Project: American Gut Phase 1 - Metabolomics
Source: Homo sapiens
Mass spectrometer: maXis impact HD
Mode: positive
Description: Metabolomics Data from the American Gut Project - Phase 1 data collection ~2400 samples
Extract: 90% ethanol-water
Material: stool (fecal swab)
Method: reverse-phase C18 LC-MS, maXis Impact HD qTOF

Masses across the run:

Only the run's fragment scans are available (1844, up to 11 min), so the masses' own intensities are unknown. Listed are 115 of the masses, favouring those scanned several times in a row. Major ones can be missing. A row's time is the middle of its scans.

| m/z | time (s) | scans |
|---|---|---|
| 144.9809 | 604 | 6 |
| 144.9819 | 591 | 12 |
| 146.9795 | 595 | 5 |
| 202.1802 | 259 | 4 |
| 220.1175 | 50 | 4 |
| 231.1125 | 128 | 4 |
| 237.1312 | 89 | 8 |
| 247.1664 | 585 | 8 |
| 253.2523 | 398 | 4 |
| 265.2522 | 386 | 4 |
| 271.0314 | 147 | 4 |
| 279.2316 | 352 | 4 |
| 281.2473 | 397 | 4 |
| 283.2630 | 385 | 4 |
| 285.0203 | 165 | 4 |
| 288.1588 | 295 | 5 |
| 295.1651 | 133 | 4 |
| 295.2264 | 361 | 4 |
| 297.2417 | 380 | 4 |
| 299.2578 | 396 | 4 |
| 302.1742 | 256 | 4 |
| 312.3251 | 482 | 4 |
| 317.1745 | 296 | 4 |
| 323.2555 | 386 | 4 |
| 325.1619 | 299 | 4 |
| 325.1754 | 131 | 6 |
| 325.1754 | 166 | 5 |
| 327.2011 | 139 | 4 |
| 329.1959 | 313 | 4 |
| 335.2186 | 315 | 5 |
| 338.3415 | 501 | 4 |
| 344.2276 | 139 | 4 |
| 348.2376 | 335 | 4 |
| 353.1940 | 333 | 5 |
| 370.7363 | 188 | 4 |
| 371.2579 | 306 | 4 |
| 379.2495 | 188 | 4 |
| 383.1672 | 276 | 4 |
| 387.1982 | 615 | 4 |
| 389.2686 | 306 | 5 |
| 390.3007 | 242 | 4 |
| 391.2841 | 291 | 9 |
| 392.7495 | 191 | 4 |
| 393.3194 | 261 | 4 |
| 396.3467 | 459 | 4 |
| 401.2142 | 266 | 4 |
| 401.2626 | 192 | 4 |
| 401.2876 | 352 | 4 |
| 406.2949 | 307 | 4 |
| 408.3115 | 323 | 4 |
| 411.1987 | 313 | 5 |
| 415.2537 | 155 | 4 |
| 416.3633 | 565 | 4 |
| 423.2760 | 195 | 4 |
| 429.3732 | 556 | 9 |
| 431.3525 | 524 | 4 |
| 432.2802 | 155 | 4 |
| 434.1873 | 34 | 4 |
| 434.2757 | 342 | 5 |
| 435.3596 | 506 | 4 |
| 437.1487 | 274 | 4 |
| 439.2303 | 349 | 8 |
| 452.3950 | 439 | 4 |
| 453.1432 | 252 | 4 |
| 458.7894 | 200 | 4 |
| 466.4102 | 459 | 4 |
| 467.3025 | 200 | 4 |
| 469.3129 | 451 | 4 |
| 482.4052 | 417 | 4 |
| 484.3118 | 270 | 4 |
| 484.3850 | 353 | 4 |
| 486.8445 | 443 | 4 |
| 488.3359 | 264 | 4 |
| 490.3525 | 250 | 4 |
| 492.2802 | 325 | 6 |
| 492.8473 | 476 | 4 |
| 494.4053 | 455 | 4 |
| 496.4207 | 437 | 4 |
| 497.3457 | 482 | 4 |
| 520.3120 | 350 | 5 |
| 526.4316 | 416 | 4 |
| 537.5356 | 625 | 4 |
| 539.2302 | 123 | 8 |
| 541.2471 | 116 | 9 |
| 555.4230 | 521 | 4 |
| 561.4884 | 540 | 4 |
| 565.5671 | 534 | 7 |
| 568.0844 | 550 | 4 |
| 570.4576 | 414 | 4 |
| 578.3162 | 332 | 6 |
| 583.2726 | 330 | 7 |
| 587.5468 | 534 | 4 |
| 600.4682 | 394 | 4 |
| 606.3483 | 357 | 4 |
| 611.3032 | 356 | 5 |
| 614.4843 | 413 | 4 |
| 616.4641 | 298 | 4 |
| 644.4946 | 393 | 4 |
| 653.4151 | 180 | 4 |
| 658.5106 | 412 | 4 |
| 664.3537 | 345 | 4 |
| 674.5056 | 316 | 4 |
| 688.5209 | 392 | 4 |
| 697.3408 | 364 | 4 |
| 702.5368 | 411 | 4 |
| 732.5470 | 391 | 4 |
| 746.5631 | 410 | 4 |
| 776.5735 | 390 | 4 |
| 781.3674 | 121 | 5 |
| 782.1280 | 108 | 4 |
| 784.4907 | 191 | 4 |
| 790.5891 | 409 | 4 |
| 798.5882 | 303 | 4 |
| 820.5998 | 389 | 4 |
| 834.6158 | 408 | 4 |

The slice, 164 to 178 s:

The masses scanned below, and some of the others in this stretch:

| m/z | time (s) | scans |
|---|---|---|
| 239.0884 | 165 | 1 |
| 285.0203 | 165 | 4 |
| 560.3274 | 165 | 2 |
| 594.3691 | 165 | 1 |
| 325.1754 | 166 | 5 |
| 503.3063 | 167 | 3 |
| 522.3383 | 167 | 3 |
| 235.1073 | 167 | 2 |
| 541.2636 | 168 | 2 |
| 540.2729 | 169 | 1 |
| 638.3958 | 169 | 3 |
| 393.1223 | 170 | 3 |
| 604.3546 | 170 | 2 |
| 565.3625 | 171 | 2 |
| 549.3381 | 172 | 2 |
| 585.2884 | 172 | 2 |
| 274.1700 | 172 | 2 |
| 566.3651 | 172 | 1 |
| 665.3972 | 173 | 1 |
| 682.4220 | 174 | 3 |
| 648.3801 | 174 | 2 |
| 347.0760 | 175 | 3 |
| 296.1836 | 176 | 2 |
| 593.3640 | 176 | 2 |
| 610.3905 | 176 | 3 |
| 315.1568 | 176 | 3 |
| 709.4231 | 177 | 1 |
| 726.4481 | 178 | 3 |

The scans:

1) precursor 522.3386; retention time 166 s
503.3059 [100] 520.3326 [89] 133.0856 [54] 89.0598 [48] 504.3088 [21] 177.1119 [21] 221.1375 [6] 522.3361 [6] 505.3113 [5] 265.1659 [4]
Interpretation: Small ions: 89.0598 C4H9O2+. Commonly read as 89.0598 (polyethylene glycol unit), though other structures fit.

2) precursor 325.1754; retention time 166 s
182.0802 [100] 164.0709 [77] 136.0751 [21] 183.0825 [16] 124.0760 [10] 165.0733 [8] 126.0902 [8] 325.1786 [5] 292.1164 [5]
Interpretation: Likely formula C16H24N2O5 ([M+H]+, ion C16H25N2O5+). This scan alone may not settle the call. Confidence 0.71.
Fragment ions: 124.0760 = C7H10NO+; 126.0902 = C7H12NO+ (loss of C9H13NO4); 136.0751 = C8H10NO+ (loss of C8H15NO4); 164.0709 = C9H10NO2+ (loss of C7H15NO3); 182.0802 = C9H12NO3+ (loss of C7H13NO2); 325.1786 = C16H25N2O5+ (precursor)

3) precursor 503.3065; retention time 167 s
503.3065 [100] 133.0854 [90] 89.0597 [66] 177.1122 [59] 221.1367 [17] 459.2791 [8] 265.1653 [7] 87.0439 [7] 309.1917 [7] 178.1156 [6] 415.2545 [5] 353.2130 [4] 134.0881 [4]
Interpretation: Putatively undecaethylene glycol (C22H46O12, [M+H]+): OCCOCCOCCOCCOCCOCCOCCOCCOCCOCCOCCO Isomers are not excluded.
Fragment ions: 87.0439 = C4H7O2+; 89.0597 = C4H9O2+; 503.3065 = C22H47O12+ (precursor)

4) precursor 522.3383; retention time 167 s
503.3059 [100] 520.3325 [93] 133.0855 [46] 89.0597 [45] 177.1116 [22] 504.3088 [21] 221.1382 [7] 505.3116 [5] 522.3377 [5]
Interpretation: Small ions: 89.0597 C4H9O2+. Commonly read as 89.0597 (polyethylene glycol unit), though other structures fit.

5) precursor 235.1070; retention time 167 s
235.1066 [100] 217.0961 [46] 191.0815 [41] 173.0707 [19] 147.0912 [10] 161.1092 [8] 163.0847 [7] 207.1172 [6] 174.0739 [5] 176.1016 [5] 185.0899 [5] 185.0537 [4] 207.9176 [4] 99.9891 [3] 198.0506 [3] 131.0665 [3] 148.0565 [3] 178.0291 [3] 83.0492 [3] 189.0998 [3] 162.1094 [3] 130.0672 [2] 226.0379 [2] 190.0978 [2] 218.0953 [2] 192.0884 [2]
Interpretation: [M+H]+ of C12H14N2O3; best candidate, uncertain: 4-(2-hydroxyethyl)-6,7-dimethyl-1H-quinoxaline-2,3-dione, Cc1cc2[nH]c(=O)c(=O)n(CCO)c2cc1C. This scan alone may not settle the call. Confidence 0.54.
Chance of each structure for C12H14N2O3 [M+H]+: 0.54 4-(2-hydroxyethyl)-6,7-dimethyl-1H-quinoxaline-2,3-dione, Cc1cc2[nH]c(=O)c(=O)n(CCO)c2cc1C; 0.46 none of these
Fragment ions: 83.0492 = C5H7O+ (loss of C7H8N2O2); 147.0912 = C9H11N2+ (loss of C3H4O3); 173.0707 = C10H9N2O+ (loss of C2H6O2); 191.0815 = C10H11N2O2+ (loss of C2H4O); 217.0961 = C12H13N2O2+ (loss of H2O); 235.1066 = C12H15N2O3+ (precursor)

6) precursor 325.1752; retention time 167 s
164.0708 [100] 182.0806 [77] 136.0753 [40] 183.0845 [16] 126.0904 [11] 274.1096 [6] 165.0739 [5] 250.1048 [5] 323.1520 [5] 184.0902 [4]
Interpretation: Likely formula C16H24N2O5 ([M+H]+, ion C16H25N2O5+). This scan alone may not settle the call. Confidence 0.74.
Fragment ions: 126.0904 = C7H12NO+ (loss of C9H13NO4); 136.0753 = C8H10NO+ (loss of C8H15NO4); 164.0708 = C9H10NO2+ (loss of C7H15NO3); 182.0806 = C9H12NO3+ (loss of C7H13NO2)

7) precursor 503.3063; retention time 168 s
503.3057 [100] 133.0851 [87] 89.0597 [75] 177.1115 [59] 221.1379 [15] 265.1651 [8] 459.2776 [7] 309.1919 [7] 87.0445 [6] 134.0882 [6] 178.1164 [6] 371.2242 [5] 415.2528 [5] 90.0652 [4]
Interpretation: Level 2: undecaethylene glycol | C22H46O12 | [M+H]+ | C(COCCOCCOCCOCCOCCOCCOCCOCCO)OCCOCCO.
Fragment ions: 87.0445 = C4H7O2+; 89.0597 = C4H9O2+; 221.1379 = C10H21O5+; 503.3057 = C22H47O12+ (precursor)

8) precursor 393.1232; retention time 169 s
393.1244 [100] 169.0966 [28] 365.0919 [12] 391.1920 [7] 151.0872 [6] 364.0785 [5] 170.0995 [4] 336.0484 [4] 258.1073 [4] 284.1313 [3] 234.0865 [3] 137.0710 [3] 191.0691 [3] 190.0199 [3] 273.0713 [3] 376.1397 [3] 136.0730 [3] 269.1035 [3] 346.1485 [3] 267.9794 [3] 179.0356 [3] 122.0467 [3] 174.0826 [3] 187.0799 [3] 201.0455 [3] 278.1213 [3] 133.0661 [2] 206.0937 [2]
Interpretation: Neutral losses: C2H4 to 365.0919. Small ions: 169.0966 C8H13N2O2+, 137.0710 C7H9N2O+.

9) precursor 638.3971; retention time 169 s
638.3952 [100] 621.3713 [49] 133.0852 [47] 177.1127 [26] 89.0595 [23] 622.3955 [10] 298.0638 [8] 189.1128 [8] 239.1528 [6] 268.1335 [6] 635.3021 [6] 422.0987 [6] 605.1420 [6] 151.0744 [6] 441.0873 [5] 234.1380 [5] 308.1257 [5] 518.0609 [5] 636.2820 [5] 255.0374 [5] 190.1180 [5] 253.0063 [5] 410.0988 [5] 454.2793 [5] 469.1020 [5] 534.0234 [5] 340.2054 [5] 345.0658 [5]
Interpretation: Best ion formula, uncertain: C27H60NO15+. This scan alone may not settle the call.

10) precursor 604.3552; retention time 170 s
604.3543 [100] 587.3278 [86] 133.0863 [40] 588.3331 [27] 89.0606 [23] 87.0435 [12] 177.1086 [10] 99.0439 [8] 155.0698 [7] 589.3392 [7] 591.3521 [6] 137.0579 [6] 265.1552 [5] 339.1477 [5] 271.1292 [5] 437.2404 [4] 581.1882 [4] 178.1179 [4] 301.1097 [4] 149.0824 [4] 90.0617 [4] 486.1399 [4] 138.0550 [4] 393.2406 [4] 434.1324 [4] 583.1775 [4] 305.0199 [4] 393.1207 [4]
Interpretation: Likely formula C26H50O14 ([M+NH4]+, ion C26H54NO14+). This scan alone may not settle the call. Confidence 0.84.
Fragment ions: 87.0435 = C4H7O2+; 99.0439 = C5H7O2+; 155.0698 = C8H11O3+; 587.3278 = C26H51O14+ (loss of NH3); 604.3543 = C26H54NO14+ (precursor)

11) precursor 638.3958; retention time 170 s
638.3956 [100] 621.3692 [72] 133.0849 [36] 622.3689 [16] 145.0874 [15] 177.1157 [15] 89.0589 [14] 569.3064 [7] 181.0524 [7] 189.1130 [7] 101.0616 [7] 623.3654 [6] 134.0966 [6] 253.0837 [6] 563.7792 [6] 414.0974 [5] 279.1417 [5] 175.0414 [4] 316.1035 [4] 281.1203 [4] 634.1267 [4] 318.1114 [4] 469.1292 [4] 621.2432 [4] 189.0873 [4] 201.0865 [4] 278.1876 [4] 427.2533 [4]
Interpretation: Best ion formula, uncertain: C27H60NO15+. Confidence 0.84. Class: Organooxygen compounds. This scan alone may not settle the call.
Fragment ions: 89.0589 = C4H9O2+; 621.3692 = C27H57O15+ (loss of NH3); 638.3956 = C27H60NO15+ (precursor)

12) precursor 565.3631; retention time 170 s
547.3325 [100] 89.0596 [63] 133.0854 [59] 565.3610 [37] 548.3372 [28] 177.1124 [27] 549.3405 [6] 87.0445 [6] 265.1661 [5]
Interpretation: Small ions: 89.0596 C4H9O2+, 87.0445 C4H7O2+. Commonly read as 89.0596 (polyethylene glycol unit), though other structures fit.

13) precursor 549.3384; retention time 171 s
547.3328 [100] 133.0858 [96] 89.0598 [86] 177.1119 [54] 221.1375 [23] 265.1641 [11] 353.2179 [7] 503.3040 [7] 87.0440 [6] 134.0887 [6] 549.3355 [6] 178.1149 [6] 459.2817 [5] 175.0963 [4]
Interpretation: Small ions: 89.0598 C4H9O2+, 87.0440 C4H7O2+. Commonly read as 89.0598 (polyethylene glycol unit), though other structures fit.

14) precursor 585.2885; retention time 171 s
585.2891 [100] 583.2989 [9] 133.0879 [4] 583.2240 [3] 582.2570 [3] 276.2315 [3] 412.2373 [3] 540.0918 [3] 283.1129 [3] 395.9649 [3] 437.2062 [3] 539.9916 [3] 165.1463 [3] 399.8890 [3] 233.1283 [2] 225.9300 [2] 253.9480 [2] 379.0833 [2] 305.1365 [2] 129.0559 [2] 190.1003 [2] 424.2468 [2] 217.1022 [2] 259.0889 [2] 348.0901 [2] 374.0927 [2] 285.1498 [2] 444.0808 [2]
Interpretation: Best ion formula, uncertain: C24H50KO13+. This scan alone may not settle the call.

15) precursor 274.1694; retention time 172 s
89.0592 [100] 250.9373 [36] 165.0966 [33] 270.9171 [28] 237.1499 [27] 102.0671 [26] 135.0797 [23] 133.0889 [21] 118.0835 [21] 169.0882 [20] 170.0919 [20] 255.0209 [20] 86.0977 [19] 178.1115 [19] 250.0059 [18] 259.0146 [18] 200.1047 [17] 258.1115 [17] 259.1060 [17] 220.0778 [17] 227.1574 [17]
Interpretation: Unknown.

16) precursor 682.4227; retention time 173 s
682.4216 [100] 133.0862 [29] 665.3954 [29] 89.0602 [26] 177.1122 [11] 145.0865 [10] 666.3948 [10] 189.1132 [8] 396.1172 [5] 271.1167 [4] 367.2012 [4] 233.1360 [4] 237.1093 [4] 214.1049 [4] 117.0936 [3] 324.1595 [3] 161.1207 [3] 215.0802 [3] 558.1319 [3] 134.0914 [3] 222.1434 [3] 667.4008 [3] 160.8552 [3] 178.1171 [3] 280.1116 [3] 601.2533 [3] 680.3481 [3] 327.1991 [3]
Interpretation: Likely formula C29H60O16 ([M+NH4]+, ion C29H64NO16+). This scan alone may not settle the call. Confidence 0.75.
Fragment ions: 89.0602 = C4H9O2+; 145.0865 = C7H13O3+; 271.1167 = C13H19O6+; 280.1116 = C21H14N+; 324.1595 = C20H22NO3+; 327.1991 = C14H31O8+; 665.3954 = C29H61O16+ (loss of NH3); 682.4216 = C29H64NO16+ (precursor)

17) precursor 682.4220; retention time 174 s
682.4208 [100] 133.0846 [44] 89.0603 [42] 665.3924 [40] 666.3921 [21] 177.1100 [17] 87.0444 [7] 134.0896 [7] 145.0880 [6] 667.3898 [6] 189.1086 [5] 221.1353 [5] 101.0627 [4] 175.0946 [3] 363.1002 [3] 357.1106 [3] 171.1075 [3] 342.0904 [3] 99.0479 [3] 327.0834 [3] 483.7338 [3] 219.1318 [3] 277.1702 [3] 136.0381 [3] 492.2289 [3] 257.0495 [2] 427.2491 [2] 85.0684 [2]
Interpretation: Likely formula C29H60O16 ([M+NH4]+, ion C29H64NO16+). This scan alone may not settle the call. Confidence 0.78.
Fragment ions: 87.0444 = C4H7O2+; 89.0603 = C4H9O2+; 257.0495 = C7H13O10+; 665.3924 = C29H61O16+ (loss of NH3); 682.4208 = C29H64NO16+ (precursor)

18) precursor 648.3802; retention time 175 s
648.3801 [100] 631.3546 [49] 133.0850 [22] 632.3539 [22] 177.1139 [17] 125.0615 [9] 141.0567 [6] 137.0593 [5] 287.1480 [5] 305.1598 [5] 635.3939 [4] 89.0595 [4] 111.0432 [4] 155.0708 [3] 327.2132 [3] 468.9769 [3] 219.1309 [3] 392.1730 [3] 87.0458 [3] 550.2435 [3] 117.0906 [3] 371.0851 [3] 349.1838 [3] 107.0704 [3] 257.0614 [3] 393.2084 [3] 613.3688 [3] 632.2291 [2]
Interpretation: Ion formula C28H58NO15+; adduct and structure open. This scan alone may not settle the call.

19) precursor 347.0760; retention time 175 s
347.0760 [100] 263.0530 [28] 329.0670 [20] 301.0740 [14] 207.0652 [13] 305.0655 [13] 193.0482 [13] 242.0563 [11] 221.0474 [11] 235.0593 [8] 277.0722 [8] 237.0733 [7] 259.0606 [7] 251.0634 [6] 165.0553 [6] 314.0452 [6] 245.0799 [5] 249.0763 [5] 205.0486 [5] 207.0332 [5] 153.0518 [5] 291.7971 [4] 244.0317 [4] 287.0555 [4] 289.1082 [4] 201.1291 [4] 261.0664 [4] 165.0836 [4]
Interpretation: Ion formula C17H15O8+; adduct and structure open.

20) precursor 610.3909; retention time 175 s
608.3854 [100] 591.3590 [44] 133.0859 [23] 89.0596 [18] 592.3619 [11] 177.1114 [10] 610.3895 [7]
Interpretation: Small ions: 89.0596 C4H9O2+. Commonly read as 89.0596 (polyethylene glycol unit), though other structures fit.

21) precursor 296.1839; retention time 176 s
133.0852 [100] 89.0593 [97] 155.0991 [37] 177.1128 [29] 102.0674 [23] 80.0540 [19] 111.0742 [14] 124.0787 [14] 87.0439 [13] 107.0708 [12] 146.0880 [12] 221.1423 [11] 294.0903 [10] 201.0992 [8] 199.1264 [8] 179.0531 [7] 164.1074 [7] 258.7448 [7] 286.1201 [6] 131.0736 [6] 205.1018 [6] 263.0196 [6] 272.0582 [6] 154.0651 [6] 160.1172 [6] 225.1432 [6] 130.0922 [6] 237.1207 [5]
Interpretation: Small ions: 89.0593 C4H9O2+, 87.0439 C4H7O2+. Commonly read as 89.0593 (polyethylene glycol unit), though other structures fit.

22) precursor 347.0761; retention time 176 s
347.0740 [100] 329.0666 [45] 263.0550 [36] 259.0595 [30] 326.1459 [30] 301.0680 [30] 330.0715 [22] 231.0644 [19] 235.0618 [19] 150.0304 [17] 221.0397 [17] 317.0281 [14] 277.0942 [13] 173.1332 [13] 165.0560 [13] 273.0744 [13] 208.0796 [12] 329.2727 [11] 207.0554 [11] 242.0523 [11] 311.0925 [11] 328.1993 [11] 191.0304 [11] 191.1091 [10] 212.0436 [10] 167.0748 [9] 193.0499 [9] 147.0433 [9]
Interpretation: Best ion formula, uncertain: C17H15O8+.

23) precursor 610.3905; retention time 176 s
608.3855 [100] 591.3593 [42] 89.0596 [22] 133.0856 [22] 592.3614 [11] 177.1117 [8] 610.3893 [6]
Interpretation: Small ions: 89.0596 C4H9O2+. Commonly read as 89.0596 (polyethylene glycol unit), though other structures fit.

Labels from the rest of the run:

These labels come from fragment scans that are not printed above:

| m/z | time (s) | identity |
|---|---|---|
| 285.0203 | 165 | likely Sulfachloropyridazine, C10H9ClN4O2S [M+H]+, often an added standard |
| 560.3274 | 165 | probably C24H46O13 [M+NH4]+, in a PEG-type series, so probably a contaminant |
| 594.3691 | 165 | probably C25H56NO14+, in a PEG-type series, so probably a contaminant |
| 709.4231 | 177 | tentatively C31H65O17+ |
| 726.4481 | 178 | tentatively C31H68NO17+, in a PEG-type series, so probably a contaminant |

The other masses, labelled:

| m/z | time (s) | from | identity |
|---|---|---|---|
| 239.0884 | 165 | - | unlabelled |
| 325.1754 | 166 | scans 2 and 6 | probably C16H24N2O5 [M+H]+ |
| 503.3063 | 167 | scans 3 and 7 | putatively undecaethylene glycol, C22H46O12 [M+H]+, usually a lab contaminant |
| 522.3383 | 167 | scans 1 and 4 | unlabelled |
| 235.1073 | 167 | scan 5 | tentatively 4-(2-hydroxyethyl)-6,7-dimethyl-1H-quinoxaline-2,3-dione, C12H14N2O3 [M+H]+ |
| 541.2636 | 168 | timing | probably [M+K]+ of the molecule that gives 503.3063 (putatively undecaethylene glycol), usually a lab contaminant |
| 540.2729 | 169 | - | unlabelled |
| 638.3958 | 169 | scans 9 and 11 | tentatively C27H60NO15+, in a PEG-type series, so probably a contaminant |
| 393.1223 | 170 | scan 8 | unlabelled |
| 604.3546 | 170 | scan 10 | probably C26H50O14 [M+NH4]+, in a PEG-type series, so probably a contaminant |
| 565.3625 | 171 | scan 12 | unlabelled |
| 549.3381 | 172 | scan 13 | unlabelled |
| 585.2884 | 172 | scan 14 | tentatively C24H50KO13+ |
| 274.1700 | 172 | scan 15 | unlabelled |
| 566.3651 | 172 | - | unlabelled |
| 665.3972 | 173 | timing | probably [M+H]+ of the molecule that gives 682.4220 (C29H60O16), in a PEG-type series, so probably a contaminant |
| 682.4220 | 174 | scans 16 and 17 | probably C29H60O16 [M+NH4]+, in a PEG-type series, so probably a contaminant |
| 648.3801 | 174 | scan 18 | probably C28H58NO15+, in a PEG-type series, so probably a contaminant |
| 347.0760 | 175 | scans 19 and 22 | probably C17H15O8+ |
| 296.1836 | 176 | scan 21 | unlabelled |
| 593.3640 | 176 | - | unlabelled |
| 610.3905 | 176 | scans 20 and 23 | unlabelled |
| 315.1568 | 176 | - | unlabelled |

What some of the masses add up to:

- At 167 s, 2 masses probably come from one molecule, putatively undecaethylene glycol (C22H46O12), usually a lab contaminant: 503.3063 [M+H]+ and 541.2636 [M+K]+.
- At 174 s, 2 masses probably come from one molecule, C29H60O16, in a PEG-type series, so probably a contaminant: 682.4220 [M+NH4]+ and 665.3972 [M+H]+.